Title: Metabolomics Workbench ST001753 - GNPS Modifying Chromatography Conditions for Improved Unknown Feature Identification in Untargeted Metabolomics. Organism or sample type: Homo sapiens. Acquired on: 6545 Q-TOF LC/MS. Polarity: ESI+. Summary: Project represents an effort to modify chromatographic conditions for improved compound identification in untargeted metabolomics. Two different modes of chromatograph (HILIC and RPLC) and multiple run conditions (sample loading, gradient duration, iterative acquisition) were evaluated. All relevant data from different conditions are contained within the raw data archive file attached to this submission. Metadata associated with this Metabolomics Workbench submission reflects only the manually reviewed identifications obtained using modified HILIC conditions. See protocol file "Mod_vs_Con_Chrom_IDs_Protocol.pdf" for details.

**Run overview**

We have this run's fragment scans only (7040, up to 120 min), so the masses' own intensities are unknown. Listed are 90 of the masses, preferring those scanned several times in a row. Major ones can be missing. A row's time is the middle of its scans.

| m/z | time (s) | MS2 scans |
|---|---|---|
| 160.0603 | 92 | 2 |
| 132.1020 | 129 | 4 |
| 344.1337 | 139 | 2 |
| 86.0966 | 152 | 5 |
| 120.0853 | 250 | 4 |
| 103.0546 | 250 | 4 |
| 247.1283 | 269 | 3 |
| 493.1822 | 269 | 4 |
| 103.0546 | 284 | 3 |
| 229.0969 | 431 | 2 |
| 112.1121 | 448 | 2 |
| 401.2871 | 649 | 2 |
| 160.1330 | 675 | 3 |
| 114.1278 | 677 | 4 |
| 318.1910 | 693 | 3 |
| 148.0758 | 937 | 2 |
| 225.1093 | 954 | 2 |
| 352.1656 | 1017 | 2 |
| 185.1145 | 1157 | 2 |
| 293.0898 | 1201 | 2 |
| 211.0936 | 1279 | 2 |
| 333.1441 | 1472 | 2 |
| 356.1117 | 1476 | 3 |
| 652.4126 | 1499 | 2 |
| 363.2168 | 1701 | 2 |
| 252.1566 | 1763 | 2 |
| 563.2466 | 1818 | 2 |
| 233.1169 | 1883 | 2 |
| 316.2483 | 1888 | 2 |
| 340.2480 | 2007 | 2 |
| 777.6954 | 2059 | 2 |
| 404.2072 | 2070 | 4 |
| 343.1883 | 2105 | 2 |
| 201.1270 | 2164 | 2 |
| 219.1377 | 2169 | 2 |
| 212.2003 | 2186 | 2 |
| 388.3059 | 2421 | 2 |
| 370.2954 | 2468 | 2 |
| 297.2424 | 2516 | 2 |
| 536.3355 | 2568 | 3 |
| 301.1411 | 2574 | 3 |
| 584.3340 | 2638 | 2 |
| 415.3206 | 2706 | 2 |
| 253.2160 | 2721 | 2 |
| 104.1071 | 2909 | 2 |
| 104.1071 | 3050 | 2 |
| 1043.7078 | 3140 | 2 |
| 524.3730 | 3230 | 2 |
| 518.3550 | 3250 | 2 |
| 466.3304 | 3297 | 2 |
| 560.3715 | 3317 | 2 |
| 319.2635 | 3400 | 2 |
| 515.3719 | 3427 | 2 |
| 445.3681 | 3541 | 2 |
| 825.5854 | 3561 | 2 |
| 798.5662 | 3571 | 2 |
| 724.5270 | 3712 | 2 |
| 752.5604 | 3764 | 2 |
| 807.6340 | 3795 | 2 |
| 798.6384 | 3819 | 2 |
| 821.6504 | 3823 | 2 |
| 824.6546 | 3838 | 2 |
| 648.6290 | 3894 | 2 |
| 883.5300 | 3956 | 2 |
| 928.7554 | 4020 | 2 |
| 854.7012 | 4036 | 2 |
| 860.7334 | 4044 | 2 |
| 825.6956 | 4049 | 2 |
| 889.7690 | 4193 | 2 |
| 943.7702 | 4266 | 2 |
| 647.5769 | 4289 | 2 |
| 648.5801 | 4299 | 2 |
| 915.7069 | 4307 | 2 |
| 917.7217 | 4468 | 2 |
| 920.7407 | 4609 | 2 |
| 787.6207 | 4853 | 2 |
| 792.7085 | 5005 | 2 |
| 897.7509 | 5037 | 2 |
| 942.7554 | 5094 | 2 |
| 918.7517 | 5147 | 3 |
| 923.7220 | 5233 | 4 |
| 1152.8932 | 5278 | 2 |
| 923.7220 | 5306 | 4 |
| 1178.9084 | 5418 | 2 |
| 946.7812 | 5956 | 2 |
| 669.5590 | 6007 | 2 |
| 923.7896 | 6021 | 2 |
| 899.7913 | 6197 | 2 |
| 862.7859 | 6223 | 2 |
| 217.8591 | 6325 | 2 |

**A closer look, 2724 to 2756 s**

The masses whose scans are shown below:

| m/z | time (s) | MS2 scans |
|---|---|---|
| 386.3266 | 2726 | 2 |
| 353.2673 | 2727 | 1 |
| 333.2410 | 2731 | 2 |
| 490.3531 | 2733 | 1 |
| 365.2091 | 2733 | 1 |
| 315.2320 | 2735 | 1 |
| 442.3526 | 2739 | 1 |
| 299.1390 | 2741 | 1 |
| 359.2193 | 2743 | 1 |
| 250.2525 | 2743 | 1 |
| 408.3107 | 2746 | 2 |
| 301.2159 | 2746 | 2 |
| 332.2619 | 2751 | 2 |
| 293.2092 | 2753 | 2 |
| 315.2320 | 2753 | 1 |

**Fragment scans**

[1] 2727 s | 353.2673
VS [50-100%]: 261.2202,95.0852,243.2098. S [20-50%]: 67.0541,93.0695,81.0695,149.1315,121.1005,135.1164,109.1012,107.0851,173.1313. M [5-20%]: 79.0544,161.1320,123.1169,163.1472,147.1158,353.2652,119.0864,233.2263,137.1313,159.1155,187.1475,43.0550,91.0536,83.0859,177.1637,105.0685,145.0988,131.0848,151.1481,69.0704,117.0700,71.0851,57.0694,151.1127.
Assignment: Tentatively the lipid MG 18:3 (C21H36O4, [M+H]+). Estimated probability 0.57.
Peak assignments:
  m/z 43.0550 C3H7+
  m/z 57.0694 C4H9+
  m/z 67.0541 C5H7+
  m/z 69.0704 C5H9+
  m/z 71.0851 C5H11+
  m/z 79.0544 C6H7+
  m/z 81.0695 C6H9+
  m/z 83.0859 C6H11+
  m/z 91.0536 C7H7+
  m/z 93.0695 C7H9+
  m/z 95.0852 C7H11+
  m/z 107.0851 C8H11+
  m/z 109.1012 C8H13+
  m/z 117.0700 C9H9+
  m/z 121.1005 C9H13+
  m/z 123.1169 C9H15+
  m/z 131.0848 C10H11+
  m/z 135.1164 C10H15+
  m/z 137.1313 C10H17+
  m/z 147.1158 C11H15+
  m/z 149.1315 C11H17+
  m/z 151.1481 C11H19+
  m/z 161.1320 C12H17+
  m/z 163.1472 C12H19+
  m/z 173.1313 C13H17+
  m/z 177.1637 C13H21+
  m/z 187.1475 C14H19+
  m/z 233.2263 C17H29+
  m/z 243.2098 C18H27+
  m/z 261.2202 C18H29O+ (C3H8O3 lost)
  m/z 353.2652 precursor

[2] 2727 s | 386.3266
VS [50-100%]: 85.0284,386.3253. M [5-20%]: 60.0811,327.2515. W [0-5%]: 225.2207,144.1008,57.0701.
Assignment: [M+H]+ of CAR 15:0, C22H43NO4 (rule-based lipid annotation).
Peak assignments:
  m/z 60.0811 C3H10N+
  m/z 85.0284 C4H5O2+
  m/z 144.1008 C7H14NO2+
  m/z 225.2207 C15H29O+
  m/z 327.2515 C19H35O4+ (C3H9N lost)
  m/z 386.3253 precursor

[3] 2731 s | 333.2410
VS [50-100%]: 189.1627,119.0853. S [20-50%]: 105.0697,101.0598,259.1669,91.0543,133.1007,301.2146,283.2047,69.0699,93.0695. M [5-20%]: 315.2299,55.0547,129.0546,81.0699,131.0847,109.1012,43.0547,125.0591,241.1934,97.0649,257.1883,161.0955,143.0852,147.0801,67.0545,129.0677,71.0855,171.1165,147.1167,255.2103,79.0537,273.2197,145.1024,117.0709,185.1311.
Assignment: The ion is C21H33O3+. Estimated probability 1.00.
Peak assignments:
  m/z 43.0547 C3H7+
  m/z 55.0547 C4H7+
  m/z 67.0545 C5H7+
  m/z 69.0699 C5H9+
  m/z 71.0855 C5H11+
  m/z 79.0537 C6H7+
  m/z 81.0699 C6H9+
  m/z 91.0543 C7H7+
  m/z 93.0695 C7H9+
  m/z 97.0649 C6H9O+
  m/z 101.0598 C5H9O2+
  m/z 105.0697 C8H9+
  m/z 109.1012 C8H13+
  m/z 119.0853 C9H11+
  m/z 125.0591 C7H9O2+
  m/z 129.0546 C6H9O3+
  m/z 131.0847 C10H11+
  m/z 133.1007 C10H13+
  m/z 143.0852 C11H11+
  m/z 147.0801 C10H11O+
  m/z 147.1167 C11H15+
  m/z 161.0955 C11H13O+
  m/z 171.1165 C13H15+
  m/z 189.1627 C14H21+
  m/z 241.1934 C18H25+ (C3H8O3 lost)
  m/z 255.2103 C19H27+ (C2H6O3 lost)
  m/z 257.1883 C18H25O+ (C3H8O2 lost)
  m/z 273.2197 C19H29O+ (C2H4O2 lost)
  m/z 283.2047 C20H27O+
  m/z 301.2146 C20H29O2+ (CH4O lost)
  m/z 315.2299 C21H31O2+ (H2O lost)

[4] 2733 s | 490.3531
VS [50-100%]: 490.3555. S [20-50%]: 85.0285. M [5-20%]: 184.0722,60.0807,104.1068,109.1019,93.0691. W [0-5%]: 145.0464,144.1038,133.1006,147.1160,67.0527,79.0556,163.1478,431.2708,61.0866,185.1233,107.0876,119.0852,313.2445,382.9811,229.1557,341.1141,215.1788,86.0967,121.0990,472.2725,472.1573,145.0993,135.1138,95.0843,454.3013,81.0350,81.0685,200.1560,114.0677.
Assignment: Ranked ion formulas (unconfirmed): C29H48NO5+ 0.60. Under C29H48NO5+: peaks explained: 215.1788 C16H23+, 163.1478 C12H19+, 147.1160 C11H15+, 133.1006 C10H13+, 119.0852 C9H11+, 109.1019 C8H13+, 104.1068 C5H14NO+, 93.0691 C7H9+, 86.0967 C5H12N+, 85.0285 C4H5O2+, 60.0807 C3H10N+. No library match.

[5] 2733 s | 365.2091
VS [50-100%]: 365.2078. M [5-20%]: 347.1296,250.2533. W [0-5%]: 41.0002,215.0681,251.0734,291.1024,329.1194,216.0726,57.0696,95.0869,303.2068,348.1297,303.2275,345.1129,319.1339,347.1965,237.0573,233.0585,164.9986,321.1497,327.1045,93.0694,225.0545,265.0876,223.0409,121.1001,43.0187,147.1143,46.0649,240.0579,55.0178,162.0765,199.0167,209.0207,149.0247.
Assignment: Small ions: 93.0694 C7H9+, 57.0696 C4H9+, 55.0178 C3H3O+, 46.0649 C2H8N+. Formula: undetermined. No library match.

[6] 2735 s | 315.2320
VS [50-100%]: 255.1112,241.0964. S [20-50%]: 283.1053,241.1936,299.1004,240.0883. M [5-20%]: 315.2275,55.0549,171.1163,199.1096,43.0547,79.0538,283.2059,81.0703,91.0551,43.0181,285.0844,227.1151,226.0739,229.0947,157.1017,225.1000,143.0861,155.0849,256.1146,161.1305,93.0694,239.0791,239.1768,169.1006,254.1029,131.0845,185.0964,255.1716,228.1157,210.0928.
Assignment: Best ion formula, uncertain: C21H31O2+. Some main peaks are unassigned, so the spectrum may be mixed.

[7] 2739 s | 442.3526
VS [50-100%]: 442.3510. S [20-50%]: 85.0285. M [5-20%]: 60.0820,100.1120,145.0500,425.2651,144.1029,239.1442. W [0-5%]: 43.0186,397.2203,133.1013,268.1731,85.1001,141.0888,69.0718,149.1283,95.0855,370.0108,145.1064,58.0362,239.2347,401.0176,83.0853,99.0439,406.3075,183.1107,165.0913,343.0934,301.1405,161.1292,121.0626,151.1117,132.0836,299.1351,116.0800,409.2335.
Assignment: Lipid: CAR 18:1;O (C25H47NO5, [M+H]+). Only the carbons, unsaturation and extra oxygens of the chain are known.
Peak assignments:
  m/z 43.0186 C2H3O+
  m/z 83.0853 C6H11+
  m/z 85.0285 C4H5O2+
  m/z 85.1001 C6H13+
  m/z 95.0855 C7H11+
  m/z 99.0439 C5H7O2+
  m/z 100.1120 C6H14N+
  m/z 133.1013 C10H13+
  m/z 145.0500 C6H9O4+
  m/z 151.1117 C10H15O+
  m/z 165.0913 C10H13O2+
  m/z 442.3510 precursor

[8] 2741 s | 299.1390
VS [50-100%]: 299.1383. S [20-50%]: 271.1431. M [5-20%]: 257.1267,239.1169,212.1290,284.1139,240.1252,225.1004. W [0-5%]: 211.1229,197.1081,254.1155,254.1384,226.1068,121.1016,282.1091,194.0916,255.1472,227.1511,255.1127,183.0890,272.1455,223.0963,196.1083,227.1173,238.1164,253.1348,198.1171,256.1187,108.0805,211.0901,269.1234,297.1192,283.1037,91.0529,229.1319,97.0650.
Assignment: Neutral losses: CO to 271.1431, C2H4O2 to 239.1169. Ranked ion formulas (unconfirmed): C17H19N2O3+ 0.97. The first would be C17H18N2O3 as [M+H]+. Under C17H19N2O3+: peaks explained: 271.1431 C16H19N2O2+, 257.1267 C15H17N2O2+, 255.1127 C15H15N2O2+, 239.1169 C15H15N2O+, 227.1173 C14H15N2O+, 211.1229 C14H15N2+, 121.1016 C9H13+, 108.0805 C7H10N+. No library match.

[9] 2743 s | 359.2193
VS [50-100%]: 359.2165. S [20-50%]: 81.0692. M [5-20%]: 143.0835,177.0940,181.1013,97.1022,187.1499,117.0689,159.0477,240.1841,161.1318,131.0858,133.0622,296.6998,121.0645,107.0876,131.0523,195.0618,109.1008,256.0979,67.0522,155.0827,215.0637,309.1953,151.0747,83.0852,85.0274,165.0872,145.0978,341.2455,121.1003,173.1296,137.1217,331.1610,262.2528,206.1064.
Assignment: The ion is C20H32NaO4+. Estimated probability 0.95.
Peak assignments:
  m/z 81.0692 C6H9+
  m/z 83.0852 C6H11+
  m/z 85.0274 C4H5O2+
  m/z 109.1008 C8H13+
  m/z 117.0689 C9H9+
  m/z 121.0645 C8H9O+
  m/z 121.1003 C9H13+
  m/z 131.0858 C10H11+
  m/z 133.0622 C7H10NaO+
  m/z 151.0747 C9H11O2+
  m/z 161.1318 C12H17+
  m/z 181.1013 C14H13+
  m/z 195.0618 C8H12NaO4+
  m/z 359.2165 precursor

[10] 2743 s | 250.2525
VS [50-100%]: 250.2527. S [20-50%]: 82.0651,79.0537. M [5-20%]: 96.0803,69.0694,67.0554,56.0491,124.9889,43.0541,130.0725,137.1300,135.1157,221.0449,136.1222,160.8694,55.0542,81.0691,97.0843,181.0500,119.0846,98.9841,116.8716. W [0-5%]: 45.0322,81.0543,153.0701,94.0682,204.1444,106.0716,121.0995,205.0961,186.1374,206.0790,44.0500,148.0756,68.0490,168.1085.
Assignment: Best ion formula, uncertain: C17H32N+. Estimated probability 0.56.
Peak assignments:
  m/z 43.0541 C3H7+
  m/z 44.0500 C2H6N+
  m/z 55.0542 C4H7+
  m/z 56.0491 C3H6N+
  m/z 68.0490 C4H6N+
  m/z 69.0694 C5H9+
  m/z 79.0537 C6H7+
  m/z 81.0691 C6H9+
  m/z 82.0651 C5H8N+
  m/z 96.0803 C6H10N+
  m/z 119.0846 C9H11+
  m/z 135.1157 C10H15+
  m/z 250.2527 precursor

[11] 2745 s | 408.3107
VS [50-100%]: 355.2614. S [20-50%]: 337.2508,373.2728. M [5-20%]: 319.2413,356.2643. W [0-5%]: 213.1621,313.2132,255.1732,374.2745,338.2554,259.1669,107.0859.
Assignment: Likely formula C24H38O4 ([M+NH4]+, ion C24H42NO4+). Estimated probability 0.95. Class: Steroids and steroid derivatives.
Chance of each structure for C24H38O4 [M+NH4]+:
  12alpha-hydroxy-3-oxo-5beta-cholan-24-oate, CC(CCC(=O)O)C1CCC2C3CCC4CC(=O)CCC4(C)C3CC(O)C12C, p=28%
  7alpha-hydroxy-3-oxo-5beta-cholan-24-oate, CC(CCC(=O)O)C1CCC2C3C(O)CC4CC(=O)CCC4(C)C3CCC12C, p=21%
  CC(CCC(=O)O)C1CCC2C3CC(=O)C4CC(O)CCC4(C)C3CCC12C, p=3%
  other, p=48%
Peak assignments:
  m/z 319.2413 C24H31+
  m/z 337.2508 C24H33O+
  m/z 355.2614 C24H35O2+ (2 H2O + NH3 lost)
  m/z 373.2728 C24H37O3+ (H2O + NH3 lost)

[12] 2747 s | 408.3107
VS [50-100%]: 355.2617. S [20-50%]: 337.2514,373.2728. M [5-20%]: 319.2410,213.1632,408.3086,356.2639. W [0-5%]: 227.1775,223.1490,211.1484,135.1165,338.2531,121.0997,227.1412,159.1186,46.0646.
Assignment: Likely formula C24H38O4 ([M+NH4]+, ion C24H42NO4+). Estimated probability 0.94. Class: Steroids and steroid derivatives.
Chance of each structure for C24H38O4 [M+NH4]+:
  12alpha-hydroxy-3-oxo-5beta-cholan-24-oate, CC(CCC(=O)O)C1CCC2C3CCC4CC(=O)CCC4(C)C3CC(O)C12C, p=28%
  7alpha-hydroxy-3-oxo-5beta-cholan-24-oate, CC(CCC(=O)O)C1CCC2C3C(O)CC4CC(=O)CCC4(C)C3CCC12C, p=21%
  CC(CCC(=O)O)C1CCC2C3CC(=O)C4CC(O)CCC4(C)C3CCC12C, p=3%
  other, p=48%
Peak assignments:
  m/z 213.1632 C16H21+
  m/z 319.2410 C24H31+
  m/z 337.2514 C24H33O+
  m/z 355.2617 C24H35O2+ (2 H2O + NH3 lost)
  m/z 373.2728 C24H37O3+ (H2O + NH3 lost)
  m/z 408.3086 precursor

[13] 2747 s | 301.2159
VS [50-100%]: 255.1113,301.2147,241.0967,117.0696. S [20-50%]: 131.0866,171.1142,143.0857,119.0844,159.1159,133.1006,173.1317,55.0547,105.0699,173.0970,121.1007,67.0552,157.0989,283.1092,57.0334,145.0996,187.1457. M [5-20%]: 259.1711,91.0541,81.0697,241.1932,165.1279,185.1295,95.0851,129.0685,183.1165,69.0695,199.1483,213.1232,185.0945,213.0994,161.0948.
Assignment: The ion is C20H29O2+.

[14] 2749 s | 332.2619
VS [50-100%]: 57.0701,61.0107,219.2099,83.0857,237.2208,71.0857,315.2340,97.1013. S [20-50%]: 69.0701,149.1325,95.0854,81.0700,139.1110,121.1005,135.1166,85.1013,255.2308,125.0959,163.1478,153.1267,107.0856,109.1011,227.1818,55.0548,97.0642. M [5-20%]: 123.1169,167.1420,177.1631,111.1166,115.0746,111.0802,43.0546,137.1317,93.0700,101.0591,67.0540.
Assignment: Neutral losses: NH3 to 315.2340. Ranked ion formulas (unconfirmed): C18H38NO2S+ 0.59. The first would be C18H37NO2S as [M+H]+. Under C18H38NO2S+: fragment formulas: 315.2340 C18H35O2S+, 255.2308 C16H31O2+, 237.2208 C16H29O+, 227.1818 C14H27S+, 219.2099 C16H27+, 177.1631 C13H21+, 167.1420 C11H19O+, 163.1478 C12H19+, 153.1267 C10H17O+, 149.1325 C11H17+, 139.1110 C9H15O+, 137.1317 C10H17+, 135.1166 C10H15+, 125.0959 C8H13O+, 123.1169 C9H15+, 121.1005 C9H13+, 115.0746 C6H11O2+, 111.1166 C8H15+, 111.0802 C7H11O+, 109.1011 C8H13+, 107.0856 C8H11+, 101.0591 C5H9O2+, 97.1013 C7H13+, 97.0642 C6H9O+, 95.0854 C7H11+, 93.0700 C7H9+, 85.1013 C6H13+, 83.0857 C6H11+, 81.0700 C6H9+, 71.0857 C5H11+, 69.0701 C5H9+, 67.0540 C5H7+, 61.0107 C2H5S+, 57.0701 C4H9+, 55.0548 C4H7+, 43.0546 C3H7+. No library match.

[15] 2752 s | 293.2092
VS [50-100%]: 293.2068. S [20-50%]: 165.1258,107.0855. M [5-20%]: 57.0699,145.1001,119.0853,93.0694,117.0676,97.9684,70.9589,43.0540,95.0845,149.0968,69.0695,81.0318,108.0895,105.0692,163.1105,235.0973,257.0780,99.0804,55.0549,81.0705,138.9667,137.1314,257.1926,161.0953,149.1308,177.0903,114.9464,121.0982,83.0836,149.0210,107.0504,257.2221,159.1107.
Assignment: Small ions: 137.1314 C10H17+, 119.0853 C9H11+, 107.0855 C8H11+, 105.0692 C8H9+, 99.0804 C6H11O+, 93.0694 C7H9+, 81.0705 C6H9+, 69.0695 C5H9+, 57.0699 C4H9+, 43.0540 C3H7+. Formula: undetermined. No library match.

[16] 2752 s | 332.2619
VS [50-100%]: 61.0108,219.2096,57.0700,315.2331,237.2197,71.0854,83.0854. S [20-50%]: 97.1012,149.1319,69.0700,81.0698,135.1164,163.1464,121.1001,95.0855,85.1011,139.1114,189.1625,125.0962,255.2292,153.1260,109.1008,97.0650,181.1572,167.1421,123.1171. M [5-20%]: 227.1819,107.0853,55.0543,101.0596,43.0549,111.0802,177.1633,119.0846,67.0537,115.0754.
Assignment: Ranked ion formulas (unconfirmed): C18H38NO2S+ 0.52. The first would be C18H37NO2S as [M+H]+. Under C18H38NO2S+: assigned ions: 315.2331 C18H35O2S+, 237.2197 C16H29O+, 227.1819 C14H27S+, 219.2096 C16H27+, 177.1633 C13H21+, 167.1421 C11H19O+, 149.1319 C11H17+, 139.1114 C9H15O+, 135.1164 C10H15+, 125.0962 C8H13O+, 123.1171 C9H15+, 121.1001 C9H13+, 119.0846 C9H11+, 115.0754 C6H11O2+, 111.0802 C7H11O+, 109.1008 C8H13+, 107.0853 C8H11+, 101.0596 C5H9O2+, 97.1012 C7H13+, 97.0650 C6H9O+, 95.0855 C7H11+, 85.1011 C6H13+, 83.0854 C6H11+, 81.0698 C6H9+, 71.0854 C5H11+, 69.0700 C5H9+, 67.0537 C5H7+, 61.0108 C2H5S+, 57.0700 C4H9+, 55.0543 C4H7+, 43.0549 C3H7+. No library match.

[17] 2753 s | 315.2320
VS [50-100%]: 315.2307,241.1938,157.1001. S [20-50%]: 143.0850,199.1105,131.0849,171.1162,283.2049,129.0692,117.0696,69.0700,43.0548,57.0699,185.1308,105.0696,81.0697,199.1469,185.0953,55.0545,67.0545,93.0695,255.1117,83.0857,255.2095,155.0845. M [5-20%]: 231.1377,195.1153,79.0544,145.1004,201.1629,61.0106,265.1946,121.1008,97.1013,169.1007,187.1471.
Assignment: The ion is C21H31O2+. Estimated probability 1.00.
Peak assignments:
  m/z 43.0548 C3H7+
  m/z 55.0545 C4H7+
  m/z 57.0699 C4H9+
  m/z 67.0545 C5H7+
  m/z 69.0700 C5H9+
  m/z 79.0544 C6H7+
  m/z 81.0697 C6H9+
  m/z 83.0857 C6H11+
  m/z 93.0695 C7H9+
  m/z 97.1013 C7H13+
  m/z 105.0696 C8H9+
  m/z 117.0696 C9H9+
  m/z 121.1008 C9H13+
  m/z 129.0692 C10H9+
  m/z 131.0849 C10H11+
  m/z 143.0850 C11H11+
  m/z 145.1004 C11H13+
  m/z 155.0845 C12H11+
  m/z 157.1001 C12H13+
  m/z 169.1007 C13H13+
  m/z 171.1162 C13H15+
  m/z 185.0953 C13H13O+
  m/z 187.1471 C14H19+
  m/z 199.1105 C14H15O+
  m/z 199.1469 C15H19+
  m/z 201.1629 C15H21+
  m/z 231.1377 C15H19O2+ (C6H12 lost)
  m/z 241.1938 C18H25+ (C3H6O2 lost)
  m/z 255.2095 C19H27+ (C2H4O2 lost)
  m/z 265.1946 C20H25+
  m/z 283.2049 C20H27O+ (CH4O lost)
  m/z 315.2307 precursor

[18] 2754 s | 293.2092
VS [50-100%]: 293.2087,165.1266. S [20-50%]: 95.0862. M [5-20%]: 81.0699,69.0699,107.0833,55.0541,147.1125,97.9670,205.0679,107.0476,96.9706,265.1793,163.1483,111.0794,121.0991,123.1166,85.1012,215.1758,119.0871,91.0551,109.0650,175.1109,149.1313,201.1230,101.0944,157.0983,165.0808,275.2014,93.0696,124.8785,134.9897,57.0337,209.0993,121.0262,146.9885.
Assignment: Small ions: 123.1166 C9H15+, 93.0696 C7H9+, 85.1012 C6H13+, 81.0699 C6H9+, 69.0699 C5H9+, 57.0337 C3H5O+, 55.0541 C4H7+. Formula: undetermined. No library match.

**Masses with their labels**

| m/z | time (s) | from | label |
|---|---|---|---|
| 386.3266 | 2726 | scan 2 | CAR 15:0, C22H43NO4 [M+H]+ |
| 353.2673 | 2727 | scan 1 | tentatively MG 18:3, C21H36O4 [M+H]+ |
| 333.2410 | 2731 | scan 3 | C21H33O3+ |
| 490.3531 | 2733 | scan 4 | no label |
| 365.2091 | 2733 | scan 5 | no label |
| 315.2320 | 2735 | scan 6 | tentatively C21H31O2+ (the spectrum may be mixed) |
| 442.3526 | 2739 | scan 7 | CAR 18:1;O, C25H47NO5 [M+H]+ |
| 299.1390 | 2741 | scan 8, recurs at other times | no label (perhaps background, or a peak's tail) |
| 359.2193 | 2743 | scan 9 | C20H32NaO4+ |
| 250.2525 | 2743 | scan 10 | tentatively C17H32N+ |
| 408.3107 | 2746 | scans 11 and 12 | probably C24H38O4 [M+NH4]+ |
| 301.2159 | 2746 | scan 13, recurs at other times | probably C20H29O2+ (perhaps background, or a peak's tail) |
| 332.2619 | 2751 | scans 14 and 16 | no label |
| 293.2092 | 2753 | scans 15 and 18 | no label |
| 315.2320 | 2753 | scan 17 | C21H31O2+ |